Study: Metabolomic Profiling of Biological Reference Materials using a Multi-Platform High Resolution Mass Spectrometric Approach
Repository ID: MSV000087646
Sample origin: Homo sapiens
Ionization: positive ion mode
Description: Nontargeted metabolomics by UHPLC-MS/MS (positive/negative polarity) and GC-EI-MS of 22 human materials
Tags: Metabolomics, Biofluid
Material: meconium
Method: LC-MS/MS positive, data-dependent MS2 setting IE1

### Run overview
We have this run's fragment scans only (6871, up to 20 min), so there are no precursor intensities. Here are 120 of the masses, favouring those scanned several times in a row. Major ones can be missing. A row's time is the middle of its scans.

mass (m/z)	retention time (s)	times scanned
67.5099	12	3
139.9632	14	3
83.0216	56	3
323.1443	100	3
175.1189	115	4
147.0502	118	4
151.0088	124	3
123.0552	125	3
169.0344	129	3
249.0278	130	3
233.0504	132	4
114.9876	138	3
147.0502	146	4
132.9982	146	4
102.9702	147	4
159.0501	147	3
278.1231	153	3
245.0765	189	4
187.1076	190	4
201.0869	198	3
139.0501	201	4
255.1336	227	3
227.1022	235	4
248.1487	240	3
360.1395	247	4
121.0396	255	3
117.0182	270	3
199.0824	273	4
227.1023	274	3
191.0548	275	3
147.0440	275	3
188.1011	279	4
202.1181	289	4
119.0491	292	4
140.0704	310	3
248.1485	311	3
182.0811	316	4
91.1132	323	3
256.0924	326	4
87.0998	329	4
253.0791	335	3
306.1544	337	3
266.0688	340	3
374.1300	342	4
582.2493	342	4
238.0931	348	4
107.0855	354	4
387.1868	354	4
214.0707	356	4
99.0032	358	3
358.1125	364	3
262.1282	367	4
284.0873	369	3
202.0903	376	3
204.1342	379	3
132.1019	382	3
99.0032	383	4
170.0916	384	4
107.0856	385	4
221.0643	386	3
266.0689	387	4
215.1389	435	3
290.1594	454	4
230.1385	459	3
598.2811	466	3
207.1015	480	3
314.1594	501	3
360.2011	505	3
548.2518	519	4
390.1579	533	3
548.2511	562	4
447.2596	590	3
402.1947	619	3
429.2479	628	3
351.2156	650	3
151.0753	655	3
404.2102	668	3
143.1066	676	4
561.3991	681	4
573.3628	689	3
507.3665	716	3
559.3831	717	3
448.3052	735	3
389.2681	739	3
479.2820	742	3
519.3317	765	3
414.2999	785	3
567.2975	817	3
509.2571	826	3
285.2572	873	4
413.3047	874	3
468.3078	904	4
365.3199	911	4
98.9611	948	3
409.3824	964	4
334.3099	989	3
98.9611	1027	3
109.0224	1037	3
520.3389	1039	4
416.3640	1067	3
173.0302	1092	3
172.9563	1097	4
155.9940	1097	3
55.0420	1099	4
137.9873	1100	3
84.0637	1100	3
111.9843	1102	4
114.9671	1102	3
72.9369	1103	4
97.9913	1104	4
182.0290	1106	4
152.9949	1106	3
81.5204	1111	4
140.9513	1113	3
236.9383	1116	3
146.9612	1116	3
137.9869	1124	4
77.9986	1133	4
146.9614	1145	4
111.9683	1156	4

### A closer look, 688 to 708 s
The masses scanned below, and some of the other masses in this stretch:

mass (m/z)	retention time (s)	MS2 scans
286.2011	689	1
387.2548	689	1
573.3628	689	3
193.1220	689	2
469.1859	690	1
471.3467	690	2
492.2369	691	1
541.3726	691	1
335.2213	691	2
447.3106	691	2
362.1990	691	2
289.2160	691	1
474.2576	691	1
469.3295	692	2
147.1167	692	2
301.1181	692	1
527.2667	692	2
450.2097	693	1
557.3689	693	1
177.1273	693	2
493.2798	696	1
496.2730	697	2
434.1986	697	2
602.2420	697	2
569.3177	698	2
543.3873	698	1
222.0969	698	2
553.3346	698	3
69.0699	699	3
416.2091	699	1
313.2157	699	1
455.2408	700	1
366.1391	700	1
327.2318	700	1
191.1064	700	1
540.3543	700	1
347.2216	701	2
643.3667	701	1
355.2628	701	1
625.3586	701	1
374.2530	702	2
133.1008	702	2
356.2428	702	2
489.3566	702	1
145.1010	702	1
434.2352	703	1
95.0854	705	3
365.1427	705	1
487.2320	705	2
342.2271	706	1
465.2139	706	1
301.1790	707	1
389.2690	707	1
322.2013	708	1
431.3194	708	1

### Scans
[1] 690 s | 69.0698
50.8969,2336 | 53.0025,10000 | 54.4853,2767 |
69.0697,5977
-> Best ion formula, uncertain: C5H9+. Possibly formed in the source.

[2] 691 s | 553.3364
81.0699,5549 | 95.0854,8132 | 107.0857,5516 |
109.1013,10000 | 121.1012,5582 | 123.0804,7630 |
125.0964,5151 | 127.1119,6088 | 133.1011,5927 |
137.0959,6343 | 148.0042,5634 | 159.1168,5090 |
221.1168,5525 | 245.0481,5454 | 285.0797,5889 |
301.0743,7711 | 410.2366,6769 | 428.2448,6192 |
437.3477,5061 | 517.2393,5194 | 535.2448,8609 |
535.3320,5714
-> The ion is C30H49O9+.
Fragment ions:
  81.0699 C6H9+
  95.0854 C7H11+
  107.0857 C8H11+
  109.1013 C8H13+
  121.1012 C9H13+
  123.0804 C8H11O+
  125.0964 C8H13O+
  127.1119 C8H15O+
  133.1011 C10H13+
  137.0959 C9H13O+
  159.1168 C12H15+
  221.1168 C13H17O3+
Structure candidates for C30H48O9 [M+H]+, most likely first:
  CCC(O)C(C)C1OC1CC(C)C=CC=C(C)C1OC(=O)CC(O)CC(O)C(C)(O)C(OC(C)=O)C=CC1C, p=11%
  something else, p=89%

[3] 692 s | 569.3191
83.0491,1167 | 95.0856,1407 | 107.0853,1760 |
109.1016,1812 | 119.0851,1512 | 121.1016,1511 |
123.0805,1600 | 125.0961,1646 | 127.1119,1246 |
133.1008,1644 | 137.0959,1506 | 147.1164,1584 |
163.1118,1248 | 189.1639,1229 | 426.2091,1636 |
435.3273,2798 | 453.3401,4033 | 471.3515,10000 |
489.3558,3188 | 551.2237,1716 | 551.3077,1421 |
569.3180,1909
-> Neutral losses: H2O to 551.3077. Low-mass fragments fit 163.1118 C11H15O+, 147.1164 C11H15+, 137.0959 C9H13O+, 133.1008 C10H13+, 127.1119 C8H15O+, 125.0961 C8H13O+, 123.0805 C8H11O+, 121.1016 C9H13+, 119.0851 C9H11+, 109.1016 C8H13+, 107.0853 C8H11+, 95.0856 C7H11+, 83.0491 C5H7O+.

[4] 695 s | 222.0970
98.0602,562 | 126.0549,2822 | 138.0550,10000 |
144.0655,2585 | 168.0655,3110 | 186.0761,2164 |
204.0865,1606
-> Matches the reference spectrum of N-acetylglucosamine. Formula C8H15NO6, ion [M+H]+, structure CC(O)=NC1C(O)OC(CO)C(O)C1O. Could also be N-Acetyl-D-Mannosamine (CC(=O)NC(C=O)C(O)C(O)C(O)CO).
Fragment ions:
  98.0602 C5H8NO+
  126.0549 C6H8NO2+
  138.0550 C7H8NO2+
  144.0655 C6H10NO3+ (C2H6O3 lost)
  168.0655 C8H10NO3+ (3 H2O lost)
  186.0761 C8H12NO4+ (2 H2O lost)
  204.0865 C8H14NO5+ (H2O lost)

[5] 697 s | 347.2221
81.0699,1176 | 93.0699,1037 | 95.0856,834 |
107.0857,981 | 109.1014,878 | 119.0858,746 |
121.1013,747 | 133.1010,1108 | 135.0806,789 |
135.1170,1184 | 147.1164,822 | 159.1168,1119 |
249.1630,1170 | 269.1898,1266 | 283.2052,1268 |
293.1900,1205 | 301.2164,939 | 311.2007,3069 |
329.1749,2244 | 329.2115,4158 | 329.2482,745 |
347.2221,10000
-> The ion is C21H31O4+.
Fragment ions:
  81.0699 C6H9+
  93.0699 C7H9+
  95.0856 C7H11+
  107.0857 C8H11+
  109.1014 C8H13+
  119.0858 C9H11+
  121.1013 C9H13+
  133.1010 C10H13+
  135.0806 C9H11O+
  135.1170 C10H15+
  147.1164 C11H15+
  159.1168 C12H15+
  249.1630 C19H21+
  269.1898 C19H25O+ (C2H6O3 lost)
  283.2052 C20H27O+ (CH2O2 + H2O lost)
  293.1900 C21H25O+ (3 H2O lost)
  301.2164 C20H29O2+ (CH2O2 lost)
  311.2007 C21H27O2+ (2 H2O lost)
  329.2115 C21H29O3+ (H2O lost)
  347.2221 precursor

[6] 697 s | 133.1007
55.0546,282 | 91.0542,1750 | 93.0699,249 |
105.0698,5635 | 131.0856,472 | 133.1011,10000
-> The ion is C10H13+. Likely class: Benzene and substituted derivatives. Possibly formed in the source.
Fragment ions:
  55.0546 C4H7+ (C6H6 lost)
  91.0542 C7H7+ (C3H6 lost)
  93.0699 C7H9+ (C3H4 lost)
  105.0698 C8H9+ (C2H4 lost)
  133.1011 precursor

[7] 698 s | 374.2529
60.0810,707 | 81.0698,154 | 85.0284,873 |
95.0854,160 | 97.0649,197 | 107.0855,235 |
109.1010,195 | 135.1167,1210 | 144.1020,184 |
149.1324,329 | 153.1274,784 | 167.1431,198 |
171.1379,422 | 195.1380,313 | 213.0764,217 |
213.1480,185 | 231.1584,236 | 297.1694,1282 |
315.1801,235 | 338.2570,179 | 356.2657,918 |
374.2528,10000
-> Lipid: CAR 12:1;O2 (C19H35NO6, [M+H]+).
Fragment ions:
  60.0810 C3H10N+
  81.0698 C6H9+
  85.0284 C4H5O2+
  95.0854 C7H11+
  97.0649 C6H9O+
  107.0855 C8H11+
  109.1010 C8H13+
  135.1167 C10H15+
  144.1020 C7H14NO2+
  149.1324 C11H17+
  153.1274 C10H17O+
  167.1431 C11H19O+
  171.1379 C10H19O2+
  195.1380 C12H19O2+
  213.1480 C12H21O3+
  231.1584 C12H23O4+
  297.1694 C16H25O5+
  315.1801 C16H27O6+ (C3H9N lost)
  374.2528 precursor

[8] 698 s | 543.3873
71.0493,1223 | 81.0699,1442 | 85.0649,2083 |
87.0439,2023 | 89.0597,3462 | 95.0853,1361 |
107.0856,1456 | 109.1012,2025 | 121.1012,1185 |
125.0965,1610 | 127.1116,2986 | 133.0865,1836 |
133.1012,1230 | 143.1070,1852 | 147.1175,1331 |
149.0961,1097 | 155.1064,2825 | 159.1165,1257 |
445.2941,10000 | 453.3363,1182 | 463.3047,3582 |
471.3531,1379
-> Low-mass fragments fit 159.1165 C12H15+, 155.1064 C9H15O2+, 149.0961 C10H13O+, 143.1070 C8H15O2+, 133.1012 C10H13+, 133.0865 C6H13O3+, 127.1116 C8H15O+, 125.0965 C8H13O+, 121.1012 C9H13+, 109.1012 C8H13+, 107.0856 C8H11+, 95.0853 C7H11+, 89.0597 C4H9O2+, 87.0439 C4H7O2+, 85.0649 C5H9O+, 81.0699 C6H9+, 71.0493 C4H7O+. Candidate ion formulas, none certain: C30H55O8+, score 0.24.

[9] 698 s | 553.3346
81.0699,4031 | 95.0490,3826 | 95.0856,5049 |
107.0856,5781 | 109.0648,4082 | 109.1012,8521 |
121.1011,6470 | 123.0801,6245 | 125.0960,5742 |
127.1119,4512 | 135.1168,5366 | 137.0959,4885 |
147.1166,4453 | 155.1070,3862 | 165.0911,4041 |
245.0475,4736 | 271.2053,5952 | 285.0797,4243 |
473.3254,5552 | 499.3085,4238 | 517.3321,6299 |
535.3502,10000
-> Best ion formula, uncertain: C30H49O9+. This scan alone may not settle the call.
Fragment ions:
  81.0699 C6H9+
  95.0490 C6H7O+
  95.0856 C7H11+
  107.0856 C8H11+
  109.0648 C7H9O+
  109.1012 C8H13+
  121.1011 C9H13+
  123.0801 C8H11O+
  125.0960 C8H13O+
  127.1119 C8H15O+
  135.1168 C10H15+
  137.0959 C9H13O+
  147.1166 C11H15+
  155.1070 C9H15O2+
  165.0911 C10H13O2+
  271.2053 C19H27O+
  473.3254 C29H45O5+ (CH4O4 lost)

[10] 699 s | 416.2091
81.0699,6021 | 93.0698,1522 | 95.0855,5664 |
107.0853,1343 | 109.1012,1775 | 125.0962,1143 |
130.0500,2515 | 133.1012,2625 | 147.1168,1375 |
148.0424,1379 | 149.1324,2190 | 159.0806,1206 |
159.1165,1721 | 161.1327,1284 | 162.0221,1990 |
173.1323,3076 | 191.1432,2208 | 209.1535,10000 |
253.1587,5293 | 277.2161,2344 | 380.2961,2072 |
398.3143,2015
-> Best ion formula, uncertain: C20H34NO6S+. Another ion of the same compound would help confirm this.
Fragment ions:
  81.0699 C6H9+
  93.0698 C7H9+
  95.0855 C7H11+
  107.0853 C8H11+
  109.1012 C8H13+
  125.0962 C8H13O+
  130.0500 C5H8NO3+
  133.1012 C10H13+
  147.1168 C11H15+
  148.0424 C5H10NO2S+
  149.1324 C11H17+
  159.0806 C11H11O+
  159.1165 C12H15+
  161.1327 C12H17+
  162.0221 C5H8NO3S+
  173.1323 C13H17+
  191.1432 C13H19O+
  209.1535 C13H21O2+
  253.1587 C18H21O+
  277.2161 C18H29O2+

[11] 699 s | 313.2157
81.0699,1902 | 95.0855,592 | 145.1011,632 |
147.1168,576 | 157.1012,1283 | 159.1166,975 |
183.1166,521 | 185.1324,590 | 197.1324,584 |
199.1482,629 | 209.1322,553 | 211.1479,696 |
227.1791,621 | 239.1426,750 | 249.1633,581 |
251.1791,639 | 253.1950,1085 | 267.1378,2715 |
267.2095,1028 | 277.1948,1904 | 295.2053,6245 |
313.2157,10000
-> The ion is C21H29O2+.
Fragment ions:
  81.0699 C6H9+
  95.0855 C7H11+
  145.1011 C11H13+
  147.1168 C11H15+
  157.1012 C12H13+
  159.1166 C12H15+
  183.1166 C14H15+
  185.1324 C14H17+
  197.1324 C15H17+
  199.1482 C15H19+
  209.1322 C16H17+
  211.1479 C16H19+
  227.1791 C17H23+ (C4H6O2 lost)
  239.1426 C17H19O+ (C4H10O lost)
  249.1633 C19H21+
  251.1791 C19H23+ (C2H6O2 lost)
  253.1950 C19H25+ (C2H4O2 lost)
  277.1948 C21H25+ (2 H2O lost)
  295.2053 C21H27O+ (H2O lost)
  313.2157 precursor

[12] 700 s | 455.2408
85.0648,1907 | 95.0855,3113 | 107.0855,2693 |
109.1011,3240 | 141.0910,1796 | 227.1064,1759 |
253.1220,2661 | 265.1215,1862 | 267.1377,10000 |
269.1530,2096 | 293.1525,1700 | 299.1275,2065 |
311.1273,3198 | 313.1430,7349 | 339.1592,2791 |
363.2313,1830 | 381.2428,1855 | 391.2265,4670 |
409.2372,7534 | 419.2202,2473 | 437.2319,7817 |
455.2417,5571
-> The ion is C27H35O6+.
Fragment ions:
  85.0648 C5H9O+
  95.0855 C7H11+
  107.0855 C8H11+
  109.1011 C8H13+
  141.0910 C8H13O2+
  227.1064 C15H15O2+
  253.1220 C17H17O2+
  265.1215 C18H17O2+
  267.1377 C18H19O2+
  269.1530 C18H21O2+
  293.1525 C20H21O2+
  299.1275 C18H19O4+
  311.1273 C19H19O4+
  313.1430 C19H21O4+
  339.1592 C21H23O4+
  363.2313 C25H31O2+ (C2H4O4 lost)
  381.2428 C25H33O3+ (C2H2O3 lost)
  391.2265 C26H31O3+ (CH2O2 + H2O lost)
  409.2372 C26H33O4+ (CH2O2 lost)
  419.2202 C27H31O4+ (2 H2O lost)
  437.2319 C27H33O5+ (H2O lost)
  455.2417 precursor

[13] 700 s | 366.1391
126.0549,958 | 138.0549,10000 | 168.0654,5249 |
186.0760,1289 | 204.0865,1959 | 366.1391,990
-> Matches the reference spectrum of Gal.beta.1-4GlcNAc. Formula C14H25NO11, ion [M+H-H2O]+, structure CC(=O)NC1C(O)OC(CO)C(OC2OC(CO)C(O)C(O)C2O)C1O. The spectrum does not separate it from Glycan Lacto-N-biose (CC(=O)NC1C(O)OC(CO)C(O)C1OC1OC(CO)C(O)C(O)C1O).
Fragment ions:
  126.0549 C6H8NO2+
  138.0549 C7H8NO2+
  168.0654 C8H10NO3+
  186.0760 C8H12NO4+
  204.0865 C8H14NO5+
  366.1391 precursor

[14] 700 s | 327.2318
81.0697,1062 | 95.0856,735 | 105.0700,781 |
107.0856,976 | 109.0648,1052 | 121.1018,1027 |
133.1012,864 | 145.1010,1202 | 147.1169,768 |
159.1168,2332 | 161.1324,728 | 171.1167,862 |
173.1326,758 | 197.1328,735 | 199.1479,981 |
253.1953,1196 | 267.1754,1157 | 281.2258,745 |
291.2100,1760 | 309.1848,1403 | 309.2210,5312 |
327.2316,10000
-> The ion is C22H31O2+.
Fragment ions:
  81.0697 C6H9+
  95.0856 C7H11+
  105.0700 C8H9+
  107.0856 C8H11+
  109.0648 C7H9O+
  121.1018 C9H13+
  133.1012 C10H13+
  145.1010 C11H13+
  147.1169 C11H15+
  159.1168 C12H15+
  161.1324 C12H17+
  171.1167 C13H15+
  173.1326 C13H17+
  197.1328 C15H17+
  199.1479 C15H19+
  253.1953 C19H25+ (C3H6O2 lost)
  281.2258 C21H29+ (CH2O2 lost)
  291.2100 C22H27+ (2 H2O lost)
  309.2210 C22H29O+ (H2O lost)
  327.2316 precursor

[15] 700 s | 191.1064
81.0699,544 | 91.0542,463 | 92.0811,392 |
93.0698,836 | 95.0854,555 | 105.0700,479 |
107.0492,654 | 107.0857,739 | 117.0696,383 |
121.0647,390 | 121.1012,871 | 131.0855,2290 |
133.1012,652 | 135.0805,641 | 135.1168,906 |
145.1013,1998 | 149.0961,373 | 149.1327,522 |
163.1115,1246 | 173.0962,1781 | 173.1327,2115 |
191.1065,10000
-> C12H15O2+; most likely C12H14O2 as [M+H]+. No structure assigned.
Fragment ions:
  81.0699 C6H9+
  91.0542 C7H7+
  93.0698 C7H9+ (C5H6O2 lost)
  95.0854 C7H11+ (C5H4O2 lost)
  105.0700 C8H9+ (C4H6O2 lost)
  107.0492 C7H7O+ (C5H8O lost)
  107.0857 C8H11+ (C4H4O2 lost)
  117.0696 C9H9+ (C3H6O2 lost)
  121.0647 C8H9O+ (C4H6O lost)
  121.1012 C9H13+ (C3H2O2 lost)
  131.0855 C10H11+ (C2H4O2 lost)
  133.1012 C10H13+ (C2H2O2 lost)
  135.0805 C9H11O+ (C3H4O lost)
  135.1168 C10H15+ (C2O2 lost)
  145.1013 C11H13+ (CH2O2 lost)
  149.0961 C10H13O+ (C2H2O lost)
  163.1115 C11H15O+ (CO lost)
  173.0962 C12H13O+ (H2O lost)
  191.1065 precursor
Structure candidates for C12H14O2 [M+H]+, most likely first:
  Ligustilide, CCCC=C1OC(=O)C2=C1CCC=C2, p=23%
  something else, p=77%

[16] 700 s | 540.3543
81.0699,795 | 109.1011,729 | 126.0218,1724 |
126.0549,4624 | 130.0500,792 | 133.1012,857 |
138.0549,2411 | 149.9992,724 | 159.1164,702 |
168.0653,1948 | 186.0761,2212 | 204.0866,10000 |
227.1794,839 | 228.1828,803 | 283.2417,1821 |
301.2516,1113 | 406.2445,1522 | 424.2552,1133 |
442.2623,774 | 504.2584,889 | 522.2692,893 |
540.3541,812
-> Low-mass fragments fit 168.0653 C8H10NO3+, 159.1164 C12H15+, 138.0549 C7H8NO2+, 133.1012 C10H13+, 130.0500 C5H8NO3+, 126.0549 C6H8NO2+, 109.1011 C8H13+, 81.0699 C6H9+.

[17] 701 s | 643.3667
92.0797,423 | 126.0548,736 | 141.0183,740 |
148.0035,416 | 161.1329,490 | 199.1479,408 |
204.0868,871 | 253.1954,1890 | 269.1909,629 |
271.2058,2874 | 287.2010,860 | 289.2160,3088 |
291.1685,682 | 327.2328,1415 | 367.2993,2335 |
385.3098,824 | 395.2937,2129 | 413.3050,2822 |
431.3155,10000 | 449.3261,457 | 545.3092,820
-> C33H55O12+; most likely C33H54O12 as [M+H]+. No structure assigned.
Fragment ions:
  141.0183 C6H5O4+
  161.1329 C12H17+
  199.1479 C15H19+
  253.1954 C19H25+
  269.1909 C19H25O+
  271.2058 C19H27O+
  287.2010 C19H27O2+
  289.2160 C19H29O2+
  327.2328 C22H31O2+
  367.2993 C26H39O+
  385.3098 C26H41O2+
  413.3050 C27H41O3+
  431.3155 C27H43O4+
  449.3261 C27H45O5+
  545.3092 C31H45O8+

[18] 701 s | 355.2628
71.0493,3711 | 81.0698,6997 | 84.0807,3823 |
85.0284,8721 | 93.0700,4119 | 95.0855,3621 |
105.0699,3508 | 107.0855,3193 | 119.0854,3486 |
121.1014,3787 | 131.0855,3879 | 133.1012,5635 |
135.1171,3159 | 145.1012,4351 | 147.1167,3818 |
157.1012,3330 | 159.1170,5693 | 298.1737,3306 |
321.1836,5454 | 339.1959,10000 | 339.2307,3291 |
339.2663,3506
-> Low-mass fragments fit 159.1170 C12H15+, 157.1012 C12H13+, 147.1167 C11H15+, 145.1012 C11H13+, 135.1171 C10H15+, 133.1012 C10H13+, 131.0855 C10H11+, 121.1014 C9H13+, 119.0854 C9H11+, 107.0855 C8H11+, 105.0699 C8H9+, 95.0855 C7H11+, 93.0700 C7H9+, 85.0284 C4H5O2+, 84.0807 C5H10N+, 81.0698 C6H9+, 71.0493 C4H7O+.

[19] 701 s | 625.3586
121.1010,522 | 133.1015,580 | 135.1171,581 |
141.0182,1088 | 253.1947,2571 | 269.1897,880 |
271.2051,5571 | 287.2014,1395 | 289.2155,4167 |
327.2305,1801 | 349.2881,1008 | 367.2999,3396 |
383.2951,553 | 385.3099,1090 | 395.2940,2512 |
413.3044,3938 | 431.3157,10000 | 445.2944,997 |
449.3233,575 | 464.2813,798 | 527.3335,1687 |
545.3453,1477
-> Appears at about the same time as scan 17, and together they fit one molecule, C33H54O12, as [M+H]+ there and [M+H-H2O]+ here. So this ion is probably C33H53O11+.
Fragment ions:
  121.1010 C9H13+
  133.1015 C10H13+
  135.1171 C10H15+
  141.0182 C6H5O4+
  253.1947 C19H25+
  269.1897 C19H25O+
  271.2051 C19H27O+
  287.2014 C19H27O2+
  289.2155 C19H29O2+
  349.2881 C26H37+
  367.2999 C26H39O+
  383.2951 C26H39O2+
  385.3099 C26H41O2+
  395.2940 C27H39O2+
  413.3044 C27H41O3+
  431.3157 C27H43O4+
  445.2944 C27H41O5+
  545.3453 C32H49O7+ (CH4O4 lost)

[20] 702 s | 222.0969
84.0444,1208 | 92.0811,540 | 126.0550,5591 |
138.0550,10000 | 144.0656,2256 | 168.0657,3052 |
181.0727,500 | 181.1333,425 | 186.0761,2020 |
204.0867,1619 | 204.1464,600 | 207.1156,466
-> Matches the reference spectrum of N-acetylglucosamine. Formula C8H15NO6, ion [M+H]+, structure CC(O)=NC1C(O)OC(CO)C(O)C1O. The spectrum does not separate it from N-Acetyl-D-Mannosamine (CC(=O)NC(C=O)C(O)C(O)C(O)CO).
Fragment ions:
  84.0444 C4H6NO+
  126.0550 C6H8NO2+
  138.0550 C7H8NO2+
  144.0656 C6H10NO3+ (C2H6O3 lost)
  168.0657 C8H10NO3+ (3 H2O lost)
  186.0761 C8H12NO4+ (2 H2O lost)
  204.0867 C8H14NO5+ (H2O lost)

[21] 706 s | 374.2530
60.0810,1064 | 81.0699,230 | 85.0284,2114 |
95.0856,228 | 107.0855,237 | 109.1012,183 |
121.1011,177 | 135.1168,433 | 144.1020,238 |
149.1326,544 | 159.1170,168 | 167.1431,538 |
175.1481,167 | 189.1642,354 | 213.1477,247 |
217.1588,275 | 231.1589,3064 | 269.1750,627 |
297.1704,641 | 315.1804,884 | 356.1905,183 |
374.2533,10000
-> [M+H]+ of CAR 12:1;O2, C19H35NO6 (rule-based lipid annotation).
Fragment ions:
  60.0810 C3H10N+
  81.0699 C6H9+
  85.0284 C4H5O2+
  95.0856 C7H11+
  107.0855 C8H11+
  109.1012 C8H13+
  121.1011 C9H13+
  135.1168 C10H15+
  144.1020 C7H14NO2+
  149.1326 C11H17+
  159.1170 C12H15+
  167.1431 C11H19O+
  175.1481 C13H19+
  189.1642 C14H21+
  213.1477 C12H21O3+
  231.1589 C12H23O4+
  269.1750 C15H25O4+
  297.1704 C16H25O5+
  315.1804 C16H27O6+ (C3H9N lost)
  374.2533 precursor

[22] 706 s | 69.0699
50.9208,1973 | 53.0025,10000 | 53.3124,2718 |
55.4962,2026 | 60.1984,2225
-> Best ion formula, uncertain: C5H9+. Possibly formed in the source.

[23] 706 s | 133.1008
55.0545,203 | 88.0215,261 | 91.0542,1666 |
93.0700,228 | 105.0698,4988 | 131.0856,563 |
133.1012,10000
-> The ion is C10H13+.
Fragment ions:
  55.0545 C4H7+ (C6H6 lost)
  91.0542 C7H7+ (C3H6 lost)
  93.0700 C7H9+ (C3H4 lost)
  105.0698 C8H9+ (C2H4 lost)
  133.1012 precursor

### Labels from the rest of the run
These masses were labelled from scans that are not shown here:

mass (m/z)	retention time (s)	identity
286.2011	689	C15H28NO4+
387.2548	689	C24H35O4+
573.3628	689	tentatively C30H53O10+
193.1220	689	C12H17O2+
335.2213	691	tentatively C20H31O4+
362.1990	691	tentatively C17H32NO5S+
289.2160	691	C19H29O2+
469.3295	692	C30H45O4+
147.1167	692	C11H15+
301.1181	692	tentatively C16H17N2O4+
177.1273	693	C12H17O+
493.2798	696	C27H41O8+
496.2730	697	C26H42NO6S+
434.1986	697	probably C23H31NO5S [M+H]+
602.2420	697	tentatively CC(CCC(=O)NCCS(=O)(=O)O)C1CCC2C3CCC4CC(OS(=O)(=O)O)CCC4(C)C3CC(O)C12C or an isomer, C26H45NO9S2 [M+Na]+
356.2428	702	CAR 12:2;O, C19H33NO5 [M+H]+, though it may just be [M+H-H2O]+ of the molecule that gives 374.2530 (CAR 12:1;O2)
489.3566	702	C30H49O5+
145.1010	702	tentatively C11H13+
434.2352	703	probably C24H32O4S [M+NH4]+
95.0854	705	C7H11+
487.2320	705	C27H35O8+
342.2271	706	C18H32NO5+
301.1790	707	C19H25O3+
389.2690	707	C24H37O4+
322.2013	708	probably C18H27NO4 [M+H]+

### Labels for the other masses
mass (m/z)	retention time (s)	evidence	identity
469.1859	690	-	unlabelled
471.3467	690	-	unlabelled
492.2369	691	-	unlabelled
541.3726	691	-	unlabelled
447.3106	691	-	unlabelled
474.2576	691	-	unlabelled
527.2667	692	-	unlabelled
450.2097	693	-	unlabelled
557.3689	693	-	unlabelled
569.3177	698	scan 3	unlabelled
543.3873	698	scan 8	unlabelled
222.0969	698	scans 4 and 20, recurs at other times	putatively N-acetylglucosamine or an isomer, C8H15NO6 [M+H]+ (perhaps background, or a peak's tail)
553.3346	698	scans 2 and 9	C30H49O9+
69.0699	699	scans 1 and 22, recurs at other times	tentatively C5H9+ (perhaps background, or a peak's tail)
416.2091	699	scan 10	tentatively C20H34NO6S+
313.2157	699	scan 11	C21H29O2+
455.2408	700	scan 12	C27H35O6+
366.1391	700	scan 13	putatively Gal.beta.1-4GlcNAc or an isomer, C14H25NO11 [M+H-H2O]+
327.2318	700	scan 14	C22H31O2+
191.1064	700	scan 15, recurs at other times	probably C12H14O2 [M+H]+ (perhaps background, or a peak's tail)
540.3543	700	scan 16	unlabelled
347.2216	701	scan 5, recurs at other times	C21H31O4+ (perhaps background, or a peak's tail)
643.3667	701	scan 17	probably C33H54O12 [M+H]+
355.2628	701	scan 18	unlabelled
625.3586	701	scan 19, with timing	probably [M+H-H2O]+ of the molecule that gives 643.3667 (C33H54O12)
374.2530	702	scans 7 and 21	CAR 12:1;O2, C19H35NO6 [M+H]+
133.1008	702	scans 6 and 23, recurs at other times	C10H13+ (perhaps background, or a peak's tail)
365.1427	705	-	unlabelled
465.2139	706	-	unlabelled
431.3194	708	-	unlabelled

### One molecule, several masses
- At 701 s, 2 masses probably come from one molecule, C33H54O12: 643.3667 [M+H]+ and 625.3586 [M+H-H2O]+.